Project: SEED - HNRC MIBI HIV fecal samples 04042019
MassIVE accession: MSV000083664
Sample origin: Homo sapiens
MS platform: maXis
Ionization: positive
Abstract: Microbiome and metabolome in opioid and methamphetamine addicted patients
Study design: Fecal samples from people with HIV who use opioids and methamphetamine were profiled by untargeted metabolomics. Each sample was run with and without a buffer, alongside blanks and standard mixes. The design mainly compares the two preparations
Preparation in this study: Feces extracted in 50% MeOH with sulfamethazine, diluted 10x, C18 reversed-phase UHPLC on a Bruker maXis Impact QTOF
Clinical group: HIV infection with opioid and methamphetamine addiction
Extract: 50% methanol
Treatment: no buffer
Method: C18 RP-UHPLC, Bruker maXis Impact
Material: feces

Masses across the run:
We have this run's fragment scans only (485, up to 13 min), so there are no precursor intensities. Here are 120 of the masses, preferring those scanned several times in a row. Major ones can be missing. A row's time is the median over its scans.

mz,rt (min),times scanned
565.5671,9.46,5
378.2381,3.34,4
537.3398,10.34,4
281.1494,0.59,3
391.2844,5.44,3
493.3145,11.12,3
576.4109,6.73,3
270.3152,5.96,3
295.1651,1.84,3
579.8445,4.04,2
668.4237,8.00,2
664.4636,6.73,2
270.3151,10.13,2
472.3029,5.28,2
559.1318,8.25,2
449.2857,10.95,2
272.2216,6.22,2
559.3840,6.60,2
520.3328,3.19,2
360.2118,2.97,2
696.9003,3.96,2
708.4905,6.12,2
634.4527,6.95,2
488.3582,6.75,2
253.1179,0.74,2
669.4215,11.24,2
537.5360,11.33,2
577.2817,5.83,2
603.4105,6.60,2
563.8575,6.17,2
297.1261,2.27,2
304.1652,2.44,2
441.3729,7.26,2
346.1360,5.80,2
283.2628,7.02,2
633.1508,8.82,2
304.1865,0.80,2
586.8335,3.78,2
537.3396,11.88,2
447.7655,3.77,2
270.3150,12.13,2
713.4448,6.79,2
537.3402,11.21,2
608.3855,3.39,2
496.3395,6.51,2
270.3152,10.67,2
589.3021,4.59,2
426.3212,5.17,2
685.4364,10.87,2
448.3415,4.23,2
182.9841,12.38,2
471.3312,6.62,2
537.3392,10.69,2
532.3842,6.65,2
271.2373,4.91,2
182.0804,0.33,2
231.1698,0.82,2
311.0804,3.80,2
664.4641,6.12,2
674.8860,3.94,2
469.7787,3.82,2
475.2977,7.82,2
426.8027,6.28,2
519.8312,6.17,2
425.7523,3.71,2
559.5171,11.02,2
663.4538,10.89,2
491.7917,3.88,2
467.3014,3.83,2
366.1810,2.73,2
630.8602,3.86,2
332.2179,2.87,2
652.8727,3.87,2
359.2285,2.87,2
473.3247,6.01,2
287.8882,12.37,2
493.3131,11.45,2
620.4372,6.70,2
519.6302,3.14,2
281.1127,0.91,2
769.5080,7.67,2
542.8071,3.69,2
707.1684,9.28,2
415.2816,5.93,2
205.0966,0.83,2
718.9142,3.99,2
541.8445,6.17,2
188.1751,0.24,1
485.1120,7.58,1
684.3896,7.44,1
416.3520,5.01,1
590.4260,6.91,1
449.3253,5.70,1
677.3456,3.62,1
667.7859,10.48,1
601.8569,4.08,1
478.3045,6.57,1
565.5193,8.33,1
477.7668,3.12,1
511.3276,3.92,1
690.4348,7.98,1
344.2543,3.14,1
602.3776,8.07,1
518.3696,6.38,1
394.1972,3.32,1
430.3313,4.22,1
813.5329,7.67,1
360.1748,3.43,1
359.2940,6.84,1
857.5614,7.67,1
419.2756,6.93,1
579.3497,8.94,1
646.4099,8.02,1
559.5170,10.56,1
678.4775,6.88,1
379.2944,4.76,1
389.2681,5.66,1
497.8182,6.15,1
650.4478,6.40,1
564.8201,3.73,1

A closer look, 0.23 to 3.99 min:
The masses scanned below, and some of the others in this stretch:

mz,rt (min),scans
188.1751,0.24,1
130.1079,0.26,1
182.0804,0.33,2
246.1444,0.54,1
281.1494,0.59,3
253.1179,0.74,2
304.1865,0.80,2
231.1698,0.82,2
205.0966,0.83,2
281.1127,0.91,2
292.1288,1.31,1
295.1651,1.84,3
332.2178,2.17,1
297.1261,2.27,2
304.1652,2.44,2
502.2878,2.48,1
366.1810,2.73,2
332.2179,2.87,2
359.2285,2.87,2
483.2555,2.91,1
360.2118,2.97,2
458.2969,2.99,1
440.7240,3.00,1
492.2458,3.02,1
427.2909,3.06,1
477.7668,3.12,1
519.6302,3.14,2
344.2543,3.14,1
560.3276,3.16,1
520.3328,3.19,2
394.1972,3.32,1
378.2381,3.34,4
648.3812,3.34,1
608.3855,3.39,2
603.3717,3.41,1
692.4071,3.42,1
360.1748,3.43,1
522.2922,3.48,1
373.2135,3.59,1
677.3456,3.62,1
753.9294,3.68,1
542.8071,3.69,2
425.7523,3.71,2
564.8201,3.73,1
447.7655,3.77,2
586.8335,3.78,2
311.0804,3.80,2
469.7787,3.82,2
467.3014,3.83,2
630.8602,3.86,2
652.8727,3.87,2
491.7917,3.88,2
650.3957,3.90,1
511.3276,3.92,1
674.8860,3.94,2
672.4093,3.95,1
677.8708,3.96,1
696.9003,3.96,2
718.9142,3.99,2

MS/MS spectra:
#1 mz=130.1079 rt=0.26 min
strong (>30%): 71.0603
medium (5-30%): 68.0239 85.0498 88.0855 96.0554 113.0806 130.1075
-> C4H12N5+; most likely C4H11N5 as [M+H]+. No structure assigned. Likely class: Organonitrogen compounds.
Peak formulas, by exact mass:
  130.1075: C4H12N5+ precursor
  113.0806: C4H9N4+ (NH3 lost)
  88.0855: C3H10N3+ (CH2N2 lost)
  71.0603: C3H7N2+ (CH5N3 lost)

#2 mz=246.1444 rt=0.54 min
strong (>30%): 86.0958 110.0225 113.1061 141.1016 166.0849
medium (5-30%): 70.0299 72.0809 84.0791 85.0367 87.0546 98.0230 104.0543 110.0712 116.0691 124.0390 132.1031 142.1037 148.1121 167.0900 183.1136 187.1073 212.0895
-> [M+H]+ of C10H19N3O4; a weak lead is Asn-Leu, CC(C)CC(NC(=O)C(N)CC(N)=O)C(=O)O or something close to it. Likely class: Carboxylic acids and derivatives.
Peak formulas, by exact mass:
  187.1073: C8H15N2O3+ (C2H5NO lost)
  166.0849: C9H12NO2+
  141.1016: C7H13N2O+
  124.0390: C6H6NO2+
  116.0691: C5H10NO2+
  113.1061: C6H13N2+
  110.0712: C5H8N3+
  110.0225: C5H4NO2+
  98.0230: C4H4NO2+
  87.0546: C3H7N2O+
  86.0958: C5H12N+
  72.0809: C4H10N+

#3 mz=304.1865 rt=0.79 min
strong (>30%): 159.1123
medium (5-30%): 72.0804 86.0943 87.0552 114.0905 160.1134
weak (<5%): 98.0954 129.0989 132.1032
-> [M+H]+ of C13H25N3O5; a weak lead is Ser-Val-Val, CC(C)C(NC(=O)C(NC(=O)C(N)CO)C(C)C)C(=O)O or something close to it.
Peak formulas, by exact mass:
  159.1123: C7H15N2O2+
  114.0905: C6H12NO+
  87.0552: C3H7N2O+
  72.0804: C4H10N+

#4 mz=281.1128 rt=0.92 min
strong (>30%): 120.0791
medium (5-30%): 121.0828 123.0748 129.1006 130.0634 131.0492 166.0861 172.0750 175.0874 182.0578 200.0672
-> Likely Asp-Phe, NC(CC(=O)O)C(=O)NC(Cc1ccccc1)C(=O)O or a close isomer (C13H16N2O5, [M+H]+). Likely class: Carboxylic acids and derivatives. A better scan would help confirm this.
Peak formulas, by exact mass:
  200.0672: C9H12O5+•
  172.0750: C11H10NO+
  166.0861: C9H12NO2+
  131.0492: C9H7O+
  130.0634: C9H8N+
  129.1006: C6H13N2O+
  123.0748: C3H11N2O3+
  120.0791: C8H10N+

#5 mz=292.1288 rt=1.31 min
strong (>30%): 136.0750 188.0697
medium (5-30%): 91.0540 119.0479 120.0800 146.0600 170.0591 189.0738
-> The ion is C14H18N3O4+. Likely class: Carboxylic acids and derivatives.
Peak formulas, by exact mass:
  188.0697: C11H10NO2+
  170.0591: C11H8NO+
  146.0600: C9H8NO+
  136.0750: C8H10NO+
  120.0800: C8H10N+
  119.0479: C8H7O+
  91.0540: C7H7+

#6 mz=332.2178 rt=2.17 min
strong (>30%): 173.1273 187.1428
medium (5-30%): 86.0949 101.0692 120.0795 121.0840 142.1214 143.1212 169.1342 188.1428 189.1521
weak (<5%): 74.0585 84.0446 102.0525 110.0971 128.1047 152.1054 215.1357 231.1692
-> C15H30N3O5+; most likely C15H29N3O5 as [M+H]+. No structure assigned.
Candidates for C15H29N3O5 [M+H]+, with the chance of each:
  Thr-Ile-Val, CCC(C)C(NC(=O)C(N)C(C)O)C(=O)NC(C(=O)O)C(C)C, p=0.04
  Thr-Leu-Val, CC(C)CC(NC(=O)C(N)C(C)O)C(=O)NC(C(=O)O)C(C)C, p=0.04
  Thr-Val-Ile, CCC(C)C(NC(=O)C(NC(=O)C(N)C(C)O)C(C)C)C(=O)O, p=0.03
  not listed, p=0.89
Peak formulas, by exact mass:
  231.1692: C11H23N2O3+
  188.1428: C13H18N+
  187.1428: C9H19N2O2+
  173.1273: C8H17N2O2+
  142.1214: C8H16NO+
  120.0795: C8H10N+
  86.0949: C5H12N+
  84.0446: C4H6NO+

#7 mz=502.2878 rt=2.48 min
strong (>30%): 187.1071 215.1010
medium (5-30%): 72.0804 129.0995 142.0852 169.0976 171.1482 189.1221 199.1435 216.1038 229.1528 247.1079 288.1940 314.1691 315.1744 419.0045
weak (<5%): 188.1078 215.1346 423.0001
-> By mass alone: 171.1482 C9H19N2O+, 142.0852 C7H12NO2+, 72.0804 C4H10N+.

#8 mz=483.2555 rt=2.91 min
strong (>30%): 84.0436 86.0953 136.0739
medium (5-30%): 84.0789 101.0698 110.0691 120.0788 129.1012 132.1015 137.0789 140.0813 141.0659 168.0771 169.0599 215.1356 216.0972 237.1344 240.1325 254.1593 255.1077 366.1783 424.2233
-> By mass alone: 169.0599 C7H9N2O3+, 132.1015 C6H14NO2+, 101.0698 C4H9N2O+, 86.0953 C5H12N+, 84.0436 C4H6NO+.

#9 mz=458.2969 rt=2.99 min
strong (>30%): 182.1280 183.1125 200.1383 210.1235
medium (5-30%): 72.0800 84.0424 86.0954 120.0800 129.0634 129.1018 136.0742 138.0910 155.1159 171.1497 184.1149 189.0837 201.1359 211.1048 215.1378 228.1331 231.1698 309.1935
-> C21H40N5O6+; most likely C21H39N5O6 as [M+H]+. No structure assigned.
Candidates for C21H39N5O6 [M+H]+, with the chance of each:
  CC(C)CC(NC(=O)C(NC(=O)C(NC(=O)C(N)CCC(N)=O)C(C)C)C(C)C)C(=O)O (in silico), p=0.11
  CCC(C)C(NC(=O)C(NC(=O)C(NC(=O)C(N)CCC(N)=O)C(C)C)C(C)C)C(=O)O (in silico), p=0.07
  not listed, p=0.82
Peak formulas, by exact mass:
  309.1935: C20H25N2O+
  231.1698: C11H23N2O3+
  228.1331: C10H18N3O3+
  215.1378: C10H19N2O3+
  211.1048: C8H13N5O2+•
  210.1235: C12H18O3+•
  200.1383: C9H18N3O2+
  183.1125: C9H15N2O2+
  182.1280: C9H16N3O+
  138.0910: C8H12NO+
  136.0742: C8H10NO+
  129.1018: C6H13N2O+
  120.0800: C8H10N+
  86.0954: C5H12N+
  72.0800: C4H10N+

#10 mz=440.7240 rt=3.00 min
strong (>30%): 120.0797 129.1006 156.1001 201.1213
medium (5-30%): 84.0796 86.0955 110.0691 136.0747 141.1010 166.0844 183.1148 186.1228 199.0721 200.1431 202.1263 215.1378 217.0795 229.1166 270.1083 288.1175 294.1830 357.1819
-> By mass alone: 136.0747 C8H10NO+, 120.0797 C8H10N+, 86.0955 C5H12N+, 84.0796 C5H10N+.

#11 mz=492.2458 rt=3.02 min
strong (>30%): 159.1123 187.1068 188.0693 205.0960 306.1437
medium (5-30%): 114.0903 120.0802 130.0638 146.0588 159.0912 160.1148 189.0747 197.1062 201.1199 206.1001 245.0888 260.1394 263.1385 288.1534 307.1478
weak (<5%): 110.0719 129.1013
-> C23H34N5O7+; most likely C23H33N5O7 as [M+H]+. No structure assigned.
Candidates for C23H33N5O7 [M+H]+, with the chance of each:
  CC(C)C(NC(=O)C(N)CO)C(=O)NC(C(=O)NC(Cc1c[nH]c2ccccc12)C(=O)O)C(C)O (in silico), p=0.21
  not listed, p=0.79
Peak formulas, by exact mass:
  306.1437: C15H20N3O4+
  288.1534: C12H22N3O5+
  263.1385: C14H19N2O3+
  205.0960: C11H13N2O2+
  197.1062: C13H13N2+
  188.0693: C11H10NO2+
  187.1068: C8H15N2O3+
  159.1123: C7H15N2O2+
  159.0912: C10H11N2+
  146.0588: C9H8NO+
  130.0638: C9H8N+
  129.1013: C6H13N2O+
  120.0802: C8H10N+
  114.0903: C6H12NO+

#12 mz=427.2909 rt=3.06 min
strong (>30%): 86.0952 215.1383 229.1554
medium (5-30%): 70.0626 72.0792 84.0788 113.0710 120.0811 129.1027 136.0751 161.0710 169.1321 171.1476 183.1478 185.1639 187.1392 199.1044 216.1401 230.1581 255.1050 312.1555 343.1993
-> C21H39N4O5+; most likely C21H38N4O5 as [M+H]+. No structure assigned.
Candidates for C21H38N4O5 [M+H]+, with the chance of each:
  CCC(C)C(NC(=O)C(N)C(C)C)C(=O)N1CCCC1C(=O)NC(C(=O)O)C(C)C (in silico), p=0.06
  CC(C)CC(NC(=O)C(N)C(C)C)C(=O)N1CCCC1C(=O)NC(C(=O)O)C(C)C, p=0.06
  not listed, p=0.88
Peak formulas, by exact mass:
  229.1554: C14H19N3+•
  215.1383: C10H19N2O3+
  185.1639: C10H21N2O+
  183.1478: C10H19N2O+
  171.1476: C9H19N2O+
  169.1321: C9H17N2O+
  136.0751: C8H10NO+
  113.0710: C5H9N2O+
  86.0952: C5H12N+

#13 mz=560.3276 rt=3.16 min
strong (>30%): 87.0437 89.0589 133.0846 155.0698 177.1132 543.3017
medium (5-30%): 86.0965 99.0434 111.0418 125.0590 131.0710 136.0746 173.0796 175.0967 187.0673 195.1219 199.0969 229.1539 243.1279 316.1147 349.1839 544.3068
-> The ion is C24H50NO13+.
Peak formulas, by exact mass:
  195.1219: C8H19O5+
  177.1132: C11H15NO+•
  173.0796: C8H13O4+
  155.0698: C8H11O3+
  133.0846: C6H13O3+
  125.0590: C7H9O2+
  99.0434: C5H7O2+
  89.0589: C4H9O2+
  87.0437: C4H7O2+

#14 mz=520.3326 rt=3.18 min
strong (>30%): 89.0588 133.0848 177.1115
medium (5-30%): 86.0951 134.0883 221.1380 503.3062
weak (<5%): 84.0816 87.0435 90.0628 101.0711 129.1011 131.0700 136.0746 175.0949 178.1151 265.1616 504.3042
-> The ion is C22H50NO12+. Likely class: Organooxygen compounds.
Peak formulas, by exact mass:
  177.1115: C8H17O4+
  175.0949: C8H15O4+
  133.0848: C6H13O3+
  89.0588: C4H9O2+

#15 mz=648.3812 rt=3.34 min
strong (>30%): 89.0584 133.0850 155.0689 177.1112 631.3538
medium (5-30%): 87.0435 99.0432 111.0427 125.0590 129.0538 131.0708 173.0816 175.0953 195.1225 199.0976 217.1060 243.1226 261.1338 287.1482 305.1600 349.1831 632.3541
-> C28H58NO15+; most likely C28H54O15 as [M+NH4]+. No structure assigned.
Candidates for C28H54O15 [M+NH4]+, with the chance of each:
  OCCOCCOCCOCCOCCOCCOC1COC2C(OCCOCCOCCOCCOCCO)COC12 (in silico), p=0.08
  O=C(O)CCCCC(=O)OCCOCCOCCOCCOCCOCCOCCOCCOCCOCCOCCO, p=0.05
  not listed, p=0.87
Peak formulas, by exact mass:
  349.1831: C16H29O8+
  305.1600: C17H23NO4+•
  287.1482: C14H23O6+
  217.1060: C10H17O5+
  199.0976: C13H13NO+•
  177.1112: C8H17O4+
  175.0953: C8H15O4+
  173.0816: C11H11NO+•
  155.0689: C8H11O3+
  133.0850: C6H13O3+
  129.0538: C6H9O3+
  125.0590: C7H9O2+
  111.0427: C6H7O2+
  99.0432: C5H7O2+
  89.0584: C4H9O2+
  87.0435: C4H7O2+

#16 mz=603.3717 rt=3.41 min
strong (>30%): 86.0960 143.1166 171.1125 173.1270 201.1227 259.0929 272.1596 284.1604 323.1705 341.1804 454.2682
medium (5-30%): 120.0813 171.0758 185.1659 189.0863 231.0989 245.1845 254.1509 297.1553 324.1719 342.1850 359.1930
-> C27H51N6O9+; most likely C27H50N6O9 as [M+H]+. No structure assigned. Likely class: Carboxylic acids and derivatives.
Peak formulas, by exact mass:
  454.2682: C26H36N3O4+
  359.1930: C17H29NO7+•
  341.1804: C15H25N4O5+
  272.1596: C12H22N3O4+
  259.0929: C11H11N6O2+
  254.1509: C15H18N4+•
  245.1845: C12H25N2O3+
  231.0989: C12H13N3O2+•
  201.1227: C9H17N2O3+
  173.1270: C8H17N2O2+
  171.1125: C8H15N2O2+
  171.0758: C7H11N2O3+
  143.1166: C7H15N2O+
  86.0960: C5H12N+

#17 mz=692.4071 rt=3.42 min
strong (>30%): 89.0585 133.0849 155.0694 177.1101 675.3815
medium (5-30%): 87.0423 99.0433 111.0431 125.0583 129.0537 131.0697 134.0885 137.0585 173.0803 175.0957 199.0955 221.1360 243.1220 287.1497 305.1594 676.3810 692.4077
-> C30H62NO16+; most likely C30H58O16 as [M+NH4]+. No structure assigned.
Candidates for C30H58O16 [M+NH4]+, with the chance of each:
  OCCOCCOCCOCCOCCOCCOC1COC2C(OCCOCCOCCOCCOCCOCCO)COC12 (in silico), p=0.08
  O=C(O)CCCCC(=O)OCCOCCOCCOCCOCCOCCOCCOCCOCCOCCOCCOCCO, p=0.04
  O=C(CCCCC(=O)OCCOCCOCCOCCOCCOCCO)OCCOCCOCCOCCOCCOCCO (in silico), p=0.03
  not listed, p=0.85
Peak formulas, by exact mass:
  692.4077: C30H62NO16+ precursor
  243.1220: C12H19O5+
  221.1360: C10H21O5+
  199.0955: C10H15O4+
  177.1101: C8H17O4+
  175.0957: C8H15O4+
  173.0803: C8H13O4+
  155.0694: C8H11O3+
  137.0585: C8H9O2+
  133.0849: C6H13O3+
  131.0697: C6H11O3+
  129.0537: C6H9O3+
  125.0583: C7H9O2+
  111.0431: C6H7O2+
  99.0433: C5H7O2+
  89.0585: C4H9O2+

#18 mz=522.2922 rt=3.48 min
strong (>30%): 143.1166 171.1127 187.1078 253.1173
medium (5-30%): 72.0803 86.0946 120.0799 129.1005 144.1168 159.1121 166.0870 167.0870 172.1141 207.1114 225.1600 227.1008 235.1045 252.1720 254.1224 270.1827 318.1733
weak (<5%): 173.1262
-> C25H40N5O7+; most likely C25H39N5O7 as [M+H]+. No structure assigned. Likely class: Carboxylic acids and derivatives.
Peak formulas, by exact mass:
  270.1827: C18H24NO+
  253.1173: C12H17N2O4+
  252.1720: C18H22N+
  227.1008: C10H15N2O4+
  207.1114: C11H15N2O2+
  171.1127: C8H15N2O2+
  159.1121: C7H15N2O2+
  143.1166: C7H15N2O+
  129.1005: C6H13N2O+
  120.0799: C8H10N+
  72.0803: C4H10N+

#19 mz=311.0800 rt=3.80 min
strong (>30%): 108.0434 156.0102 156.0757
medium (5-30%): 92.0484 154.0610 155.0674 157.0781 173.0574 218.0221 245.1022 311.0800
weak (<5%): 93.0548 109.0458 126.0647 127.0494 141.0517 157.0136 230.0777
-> [M+H]+, C12H14N4O4S, O(C)c1nc(NS(=O)(=O)c2ccc(N)cc2)cc(OC)n1, Sulfadimethoxine [level 2] The isomer Sulfadoxine (COc1ncnc(NS(=O)(=O)c2ccc(N)cc2)c1OC) fits about as well. (Benzene and substituted derivatives).
Peak formulas, by exact mass:
  311.0800: C12H15N4O4S+ precursor
  245.1022: C12H13N4O2+ (H2O2S lost)
  218.0221: C6H8N3O4S+ (C6H7N lost)
  156.0757: C6H10N3O2+
  156.0102: C6H6NO2S+
  154.0610: C6H8N3O2+
  127.0494: C5H7N2O2+
  126.0647: C5H8N3O+
  108.0434: C6H6NO+
  93.0548: C3H9O3+
  92.0484: C6H6N+

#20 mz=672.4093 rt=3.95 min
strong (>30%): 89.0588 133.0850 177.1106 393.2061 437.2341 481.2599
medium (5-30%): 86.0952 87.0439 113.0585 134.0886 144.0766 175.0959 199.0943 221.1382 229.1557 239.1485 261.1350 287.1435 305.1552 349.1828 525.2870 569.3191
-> By mass alone: 133.0850 C6H13O3+, 89.0588 C4H9O2+, 87.0439 C4H7O2+, 86.0952 C5H12N+. Tentative formulas, best first: C36H59NNaO9+ 0.08.

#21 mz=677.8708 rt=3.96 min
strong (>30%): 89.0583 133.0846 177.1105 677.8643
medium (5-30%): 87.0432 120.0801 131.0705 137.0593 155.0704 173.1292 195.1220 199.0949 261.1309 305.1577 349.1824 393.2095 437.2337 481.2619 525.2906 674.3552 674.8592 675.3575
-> By mass alone: 137.0593 C8H9O2+, 120.0801 C8H10N+, 87.0432 C4H7O2+.

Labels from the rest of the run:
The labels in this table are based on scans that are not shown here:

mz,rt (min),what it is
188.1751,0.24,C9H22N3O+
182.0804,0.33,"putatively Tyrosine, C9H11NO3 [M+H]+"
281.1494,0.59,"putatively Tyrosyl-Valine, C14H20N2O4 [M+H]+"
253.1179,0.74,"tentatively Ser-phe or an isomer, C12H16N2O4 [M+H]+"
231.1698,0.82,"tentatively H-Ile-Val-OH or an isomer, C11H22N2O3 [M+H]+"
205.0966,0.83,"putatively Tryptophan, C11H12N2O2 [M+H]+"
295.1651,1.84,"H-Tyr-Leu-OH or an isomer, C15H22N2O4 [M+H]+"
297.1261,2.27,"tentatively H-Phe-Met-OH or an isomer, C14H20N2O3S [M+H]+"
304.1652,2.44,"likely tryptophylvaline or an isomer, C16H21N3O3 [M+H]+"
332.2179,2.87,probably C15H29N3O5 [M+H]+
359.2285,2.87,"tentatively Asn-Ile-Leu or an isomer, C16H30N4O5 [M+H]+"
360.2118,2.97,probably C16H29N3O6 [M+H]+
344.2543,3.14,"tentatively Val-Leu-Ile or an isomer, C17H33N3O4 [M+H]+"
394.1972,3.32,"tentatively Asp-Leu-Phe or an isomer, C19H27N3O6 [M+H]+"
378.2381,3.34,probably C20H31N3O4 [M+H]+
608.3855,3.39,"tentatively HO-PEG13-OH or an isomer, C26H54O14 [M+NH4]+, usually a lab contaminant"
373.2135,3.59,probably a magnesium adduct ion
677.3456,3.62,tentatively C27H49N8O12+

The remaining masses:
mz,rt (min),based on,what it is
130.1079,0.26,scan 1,probably C4H11N5 [M+H]+
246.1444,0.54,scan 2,"tentatively Asn-Leu or an isomer, C10H19N3O4 [M+H]+"
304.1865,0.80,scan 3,"tentatively Ser-Val-Val or an isomer, C13H25N3O5 [M+H]+"
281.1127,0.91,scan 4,"likely Asp-Phe or an isomer, C13H16N2O5 [M+H]+"
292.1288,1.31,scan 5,C14H18N3O4+
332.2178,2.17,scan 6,probably C15H29N3O5 [M+H]+
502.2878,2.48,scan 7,unlabelled
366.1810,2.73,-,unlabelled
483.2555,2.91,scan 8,unlabelled
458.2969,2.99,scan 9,probably C21H39N5O6 [M+H]+
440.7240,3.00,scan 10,unlabelled
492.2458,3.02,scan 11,probably C23H33N5O7 [M+H]+
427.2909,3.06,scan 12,probably C21H38N4O5 [M+H]+
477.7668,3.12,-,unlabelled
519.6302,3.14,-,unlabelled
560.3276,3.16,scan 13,"C24H50NO13+, in a PEG-type series, so probably a contaminant"
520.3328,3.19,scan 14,"C22H50NO12+, in a PEG-type series, so probably a contaminant"
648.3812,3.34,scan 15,"probably C28H54O15 [M+NH4]+, in a PEG-type series, so probably a contaminant"
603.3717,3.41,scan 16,probably C27H50N6O9 [M+H]+
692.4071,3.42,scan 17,"probably C30H58O16 [M+NH4]+, in a PEG-type series, so probably a contaminant"
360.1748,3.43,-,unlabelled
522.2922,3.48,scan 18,probably C25H39N5O7 [M+H]+
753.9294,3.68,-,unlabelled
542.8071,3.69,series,"probably a PEG-type polymer or detergent, in a series 44.026 Da apart in neutral mass"
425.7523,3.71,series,"probably a PEG-type polymer or detergent, in a series 44.026 Da apart in neutral mass"
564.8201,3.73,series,"probably a PEG-type polymer or detergent, in a series 44.026 Da apart in neutral mass"
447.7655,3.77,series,"probably a PEG-type polymer or detergent, in a series 44.026 Da apart in neutral mass"
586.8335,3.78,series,"probably a PEG-type polymer or detergent, in a series 44.026 Da apart in neutral mass"
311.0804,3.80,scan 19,"putatively Sulfadimethoxine or an isomer, C12H14N4O4S [M+H]+, often an added standard"
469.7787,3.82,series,"probably a PEG-type polymer or detergent, in a series 44.026 Da apart in neutral mass"
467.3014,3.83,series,"probably a PEG-type polymer or detergent, in a series 44.026 Da apart in neutral mass"
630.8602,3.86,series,"probably a PEG-type polymer or detergent, in a series 44.026 Da apart in neutral mass"
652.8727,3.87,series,"probably a PEG-type polymer or detergent, in a series 44.026 Da apart in neutral mass"
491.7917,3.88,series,"probably a PEG-type polymer or detergent, in a series 44.026 Da apart in neutral mass"
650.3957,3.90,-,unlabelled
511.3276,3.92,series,"probably a PEG-type polymer or detergent, in a series 44.026 Da apart in neutral mass"
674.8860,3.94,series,"probably a PEG-type polymer or detergent, in a series 44.026 Da apart in neutral mass"
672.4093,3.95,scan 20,unlabelled
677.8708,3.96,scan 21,unlabelled
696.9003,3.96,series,"probably a PEG-type polymer or detergent, in a series 44.026 Da apart in neutral mass"
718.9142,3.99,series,"probably a PEG-type polymer or detergent, in a series 44.026 Da apart in neutral mass"